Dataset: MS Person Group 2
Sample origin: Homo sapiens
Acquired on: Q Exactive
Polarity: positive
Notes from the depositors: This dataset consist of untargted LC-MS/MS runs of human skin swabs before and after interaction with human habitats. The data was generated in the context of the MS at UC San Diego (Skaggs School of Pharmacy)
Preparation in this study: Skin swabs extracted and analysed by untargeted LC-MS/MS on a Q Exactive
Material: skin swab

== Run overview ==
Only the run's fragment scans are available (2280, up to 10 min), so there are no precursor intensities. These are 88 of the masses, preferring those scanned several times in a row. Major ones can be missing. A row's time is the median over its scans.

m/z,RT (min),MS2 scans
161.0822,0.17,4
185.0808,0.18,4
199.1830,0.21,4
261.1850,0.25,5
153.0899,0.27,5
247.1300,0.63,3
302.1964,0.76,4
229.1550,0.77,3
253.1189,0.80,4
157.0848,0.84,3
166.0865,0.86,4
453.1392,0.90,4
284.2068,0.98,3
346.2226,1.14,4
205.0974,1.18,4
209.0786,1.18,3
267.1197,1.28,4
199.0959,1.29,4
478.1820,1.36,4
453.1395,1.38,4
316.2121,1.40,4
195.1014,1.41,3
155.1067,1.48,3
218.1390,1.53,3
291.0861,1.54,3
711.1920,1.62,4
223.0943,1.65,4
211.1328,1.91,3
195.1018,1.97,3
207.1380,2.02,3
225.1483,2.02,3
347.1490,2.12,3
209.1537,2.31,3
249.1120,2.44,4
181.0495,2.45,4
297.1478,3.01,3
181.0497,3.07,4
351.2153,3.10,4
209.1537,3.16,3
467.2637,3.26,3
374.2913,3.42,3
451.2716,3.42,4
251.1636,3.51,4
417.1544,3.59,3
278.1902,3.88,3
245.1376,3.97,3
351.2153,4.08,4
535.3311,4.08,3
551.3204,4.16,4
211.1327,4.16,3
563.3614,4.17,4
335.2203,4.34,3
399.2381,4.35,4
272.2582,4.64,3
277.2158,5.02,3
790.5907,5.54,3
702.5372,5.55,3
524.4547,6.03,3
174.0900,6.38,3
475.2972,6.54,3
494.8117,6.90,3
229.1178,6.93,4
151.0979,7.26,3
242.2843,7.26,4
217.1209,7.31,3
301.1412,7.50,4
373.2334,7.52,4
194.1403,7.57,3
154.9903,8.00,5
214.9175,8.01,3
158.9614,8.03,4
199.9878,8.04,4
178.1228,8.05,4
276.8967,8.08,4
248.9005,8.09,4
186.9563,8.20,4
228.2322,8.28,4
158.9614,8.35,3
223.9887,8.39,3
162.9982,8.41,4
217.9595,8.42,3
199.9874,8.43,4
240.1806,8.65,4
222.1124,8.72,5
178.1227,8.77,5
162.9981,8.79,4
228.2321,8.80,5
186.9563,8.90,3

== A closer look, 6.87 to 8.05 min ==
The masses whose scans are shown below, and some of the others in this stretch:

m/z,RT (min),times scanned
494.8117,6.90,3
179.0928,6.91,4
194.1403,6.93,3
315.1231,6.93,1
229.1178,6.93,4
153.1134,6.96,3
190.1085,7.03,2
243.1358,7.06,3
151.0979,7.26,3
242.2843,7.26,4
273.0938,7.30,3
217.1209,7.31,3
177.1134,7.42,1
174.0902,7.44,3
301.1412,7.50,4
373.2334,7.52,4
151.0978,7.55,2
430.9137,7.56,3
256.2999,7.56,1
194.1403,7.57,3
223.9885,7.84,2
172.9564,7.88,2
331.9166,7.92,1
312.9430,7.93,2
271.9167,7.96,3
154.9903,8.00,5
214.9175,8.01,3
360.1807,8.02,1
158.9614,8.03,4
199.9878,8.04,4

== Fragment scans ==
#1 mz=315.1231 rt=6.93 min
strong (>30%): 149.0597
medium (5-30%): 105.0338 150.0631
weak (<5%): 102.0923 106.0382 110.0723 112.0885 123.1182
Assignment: [M+H]+ of C18H18O5; probably Diethylene glycol dibenzoate, O=C(OCCOCCOC(=O)c1ccccc1)c1ccccc1 or a near isomer.
Peaks:
  m/z 105.0338 C7H5O+
  m/z 149.0597 C9H9O2+
Ranked candidates for C18H18O5 [M+H]+:
  42% Diethylene glycol dibenzoate, O=C(OCCOCCOC(=O)c1ccccc1)c1ccccc1
  58% not listed

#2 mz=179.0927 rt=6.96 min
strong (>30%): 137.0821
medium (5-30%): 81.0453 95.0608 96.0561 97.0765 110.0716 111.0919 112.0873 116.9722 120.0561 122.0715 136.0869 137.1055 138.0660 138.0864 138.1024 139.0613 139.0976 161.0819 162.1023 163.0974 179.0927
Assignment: Ion formula C8H11N4O+; adduct and structure open.
Peaks:
  m/z 81.0453 C4H5N2+ (loss of C4H6N2O)
  m/z 95.0608 C5H7N2+ (loss of C3H4N2O)
  m/z 96.0561 C4H6N3+ (loss of C4H5NO)
  m/z 97.0765 C5H9N2+ (loss of C3H2N2O)
  m/z 110.0716 C5H8N3+ (loss of C3H3NO)
  m/z 111.0919 C6H11N2+ (loss of C2N2O)
  m/z 112.0873 C5H10N3+ (loss of C3HNO)
  m/z 120.0561 C6H6N3+ (loss of C2H5NO)
  m/z 122.0715 C6H8N3+ (loss of C2H3NO)
  m/z 136.0869 C7H10N3+ (loss of HNCO)
  m/z 137.0821 C6H9N4+ (loss of C2H2O)
  m/z 138.0660 C6H8N3O+ (loss of C2H3N)
  m/z 139.0613 C5H7N4O+ (loss of C3H4)
  m/z 161.0819 C8H9N4+ (loss of H2O)
  m/z 179.0927 C8H11N4O+ (precursor)

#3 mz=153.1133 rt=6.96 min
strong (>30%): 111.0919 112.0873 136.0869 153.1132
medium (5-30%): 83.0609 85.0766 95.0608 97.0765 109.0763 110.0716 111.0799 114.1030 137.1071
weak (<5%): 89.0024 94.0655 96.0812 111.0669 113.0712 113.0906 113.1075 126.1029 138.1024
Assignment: Ion formula C7H13N4+; adduct and structure open.
Peaks:
  m/z 83.0609 C4H7N2+ (loss of C3H6N2)
  m/z 85.0766 C4H9N2+ (loss of C3H4N2)
  m/z 95.0608 C5H7N2+ (loss of C2H6N2)
  m/z 97.0765 C5H9N2+ (loss of C2H4N2)
  m/z 109.0763 C6H9N2+ (loss of CH4N2)
  m/z 110.0716 C5H8N3+ (loss of C2H5N)
  m/z 111.0919 C6H11N2+ (loss of CH2N2)
  m/z 112.0873 C5H10N3+ (loss of C2H3N)
  m/z 113.1075 C6H13N2+ (loss of CN2)
  m/z 114.1030 C5H12N3+ (loss of C2HN)
  m/z 126.1029 C6H12N3+ (loss of HCN)
  m/z 136.0869 C7H10N3+ (loss of NH3)
  m/z 153.1132 C7H13N4+ (precursor)

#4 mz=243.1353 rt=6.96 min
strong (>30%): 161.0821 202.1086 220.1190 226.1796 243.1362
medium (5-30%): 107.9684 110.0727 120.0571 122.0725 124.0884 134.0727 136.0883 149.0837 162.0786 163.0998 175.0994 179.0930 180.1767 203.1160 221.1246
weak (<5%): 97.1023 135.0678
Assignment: Ion formula C12H15N6+; adduct and structure open. This ion alone may not settle the call.
Peaks:
  m/z 161.0821 C8H9N4+ (loss of C4H6N2)
  m/z 162.0786 C7H8N5+ (loss of C5H7N)
  m/z 202.1086 C10H12N5+ (loss of C2H3N)
  m/z 243.1362 C12H15N6+ (precursor)

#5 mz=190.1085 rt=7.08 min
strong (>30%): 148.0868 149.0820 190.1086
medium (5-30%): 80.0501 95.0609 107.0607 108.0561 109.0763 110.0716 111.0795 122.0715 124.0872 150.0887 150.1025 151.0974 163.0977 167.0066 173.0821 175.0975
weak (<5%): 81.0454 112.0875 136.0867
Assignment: Ion formula C9H12N5+; adduct and structure open.
Peaks:
  m/z 80.0501 C5H6N+
  m/z 81.0454 C4H5N2+
  m/z 95.0609 C5H7N2+ (loss of C4H5N3)
  m/z 107.0607 C6H7N2+ (loss of C3H5N3)
  m/z 108.0561 C5H6N3+ (loss of C4H6N2)
  m/z 109.0763 C6H9N2+ (loss of C3H3N3)
  m/z 110.0716 C5H8N3+ (loss of C4H4N2)
  m/z 112.0875 C5H10N3+ (loss of C4H2N2)
  m/z 122.0715 C6H8N3+ (loss of C3H4N2)
  m/z 124.0872 C6H10N3+ (loss of C3H2N2)
  m/z 136.0867 C7H10N3+ (loss of C2H2N2)
  m/z 148.0868 C8H10N3+ (loss of CH2N2)
  m/z 149.0820 C7H9N4+ (loss of C2H3N)
  m/z 150.1025 C8H12N3+ (loss of CN2)
  m/z 151.0974 C7H11N4+ (loss of C2HN)
  m/z 163.0977 C8H11N4+ (loss of HCN)
  m/z 173.0821 C9H9N4+ (loss of NH3)
  m/z 190.1086 C9H12N5+ (precursor)

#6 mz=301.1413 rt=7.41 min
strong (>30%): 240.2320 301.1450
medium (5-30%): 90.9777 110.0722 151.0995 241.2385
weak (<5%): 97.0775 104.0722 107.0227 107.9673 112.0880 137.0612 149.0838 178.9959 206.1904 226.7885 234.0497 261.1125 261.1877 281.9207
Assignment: Ion formula C16H22NaO4+; adduct and structure open. This ion alone may not settle the call. Some main peaks are unassigned, so the spectrum may be mixed.

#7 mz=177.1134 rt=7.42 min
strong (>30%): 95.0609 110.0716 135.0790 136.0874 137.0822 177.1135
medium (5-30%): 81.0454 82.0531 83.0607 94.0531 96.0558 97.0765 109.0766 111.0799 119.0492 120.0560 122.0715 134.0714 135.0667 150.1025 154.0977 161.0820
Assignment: Ion formula C9H13N4+; adduct and structure open. This scan alone may not settle the call.
Peaks:
  m/z 81.0454 C4H5N2+ (loss of C5H8N2)
  m/z 83.0607 C4H7N2+ (loss of C5H6N2)
  m/z 95.0609 C5H7N2+ (loss of C4H6N2)
  m/z 96.0558 C4H6N3+ (loss of C5H7N)
  m/z 97.0765 C5H9N2+ (loss of C4H4N2)
  m/z 109.0766 C6H9N2+ (loss of C3H4N2)
  m/z 110.0716 C5H8N3+ (loss of C4H5N)
  m/z 120.0560 C6H6N3+ (loss of C3H7N)
  m/z 122.0715 C6H8N3+ (loss of C3H5N)
  m/z 134.0714 C7H8N3+ (loss of C2H5N)
  m/z 136.0874 C7H10N3+ (loss of C2H3N)
  m/z 137.0822 C6H9N4+ (loss of C3H4)
  m/z 150.1025 C8H12N3+ (loss of HCN)
  m/z 161.0820 C8H9N4+ (loss of CH4)
  m/z 177.1135 C9H13N4+ (precursor)

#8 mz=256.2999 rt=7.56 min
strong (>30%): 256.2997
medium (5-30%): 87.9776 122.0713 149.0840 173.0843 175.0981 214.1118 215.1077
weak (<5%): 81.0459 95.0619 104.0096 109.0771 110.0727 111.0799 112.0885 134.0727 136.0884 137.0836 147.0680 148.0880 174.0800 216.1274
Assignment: No confident formula. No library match.

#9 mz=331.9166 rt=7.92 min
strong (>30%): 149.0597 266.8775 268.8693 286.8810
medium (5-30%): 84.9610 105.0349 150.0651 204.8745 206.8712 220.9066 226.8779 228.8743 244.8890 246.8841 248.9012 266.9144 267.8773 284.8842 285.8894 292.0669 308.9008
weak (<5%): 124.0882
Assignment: Likely inorganic or metal-containing ion.

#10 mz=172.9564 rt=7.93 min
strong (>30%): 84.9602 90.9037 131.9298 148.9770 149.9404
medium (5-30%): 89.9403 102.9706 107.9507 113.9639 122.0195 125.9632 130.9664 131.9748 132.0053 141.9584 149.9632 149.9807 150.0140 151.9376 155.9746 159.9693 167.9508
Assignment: Likely inorganic or metal-containing ion.

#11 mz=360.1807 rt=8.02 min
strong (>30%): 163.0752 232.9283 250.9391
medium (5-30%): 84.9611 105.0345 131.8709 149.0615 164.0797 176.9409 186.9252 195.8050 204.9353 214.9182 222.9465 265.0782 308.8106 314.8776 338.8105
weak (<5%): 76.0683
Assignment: Ion formula probably C20H26NO5+. Some main peaks are unassigned, so the spectrum may be mixed.

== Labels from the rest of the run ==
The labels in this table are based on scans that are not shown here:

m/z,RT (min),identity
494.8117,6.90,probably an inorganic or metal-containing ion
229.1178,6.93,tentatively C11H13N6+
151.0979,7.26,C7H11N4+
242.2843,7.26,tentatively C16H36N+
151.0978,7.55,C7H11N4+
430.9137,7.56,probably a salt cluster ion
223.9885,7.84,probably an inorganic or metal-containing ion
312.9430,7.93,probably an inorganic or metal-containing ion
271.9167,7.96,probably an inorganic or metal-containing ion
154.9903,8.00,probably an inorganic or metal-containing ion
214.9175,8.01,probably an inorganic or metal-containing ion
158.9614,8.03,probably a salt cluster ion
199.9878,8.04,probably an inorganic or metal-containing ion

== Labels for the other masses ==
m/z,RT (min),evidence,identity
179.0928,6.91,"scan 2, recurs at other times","C8H11N4O+ (perhaps background, or a peak's tail)"
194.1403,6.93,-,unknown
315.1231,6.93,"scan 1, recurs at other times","likely Diethylene glycol dibenzoate or an isomer, C18H18O5 [M+H]+, usually a lab contaminant (perhaps background, or a peak's tail)"
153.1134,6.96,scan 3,C7H13N4+
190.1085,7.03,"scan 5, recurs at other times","C9H12N5+ (perhaps background, or a peak's tail)"
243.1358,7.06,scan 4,probably C12H15N6+
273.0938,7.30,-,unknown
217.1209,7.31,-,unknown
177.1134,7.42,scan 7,probably C9H13N4+
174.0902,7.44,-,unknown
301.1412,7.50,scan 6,probably C16H22NaO4+ (the spectrum may be mixed)
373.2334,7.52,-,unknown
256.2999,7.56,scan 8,unknown
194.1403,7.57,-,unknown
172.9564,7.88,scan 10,probably an inorganic or metal-containing ion
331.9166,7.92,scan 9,probably an inorganic or metal-containing ion
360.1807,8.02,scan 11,tentatively C20H26NO5+ (the spectrum may be mixed)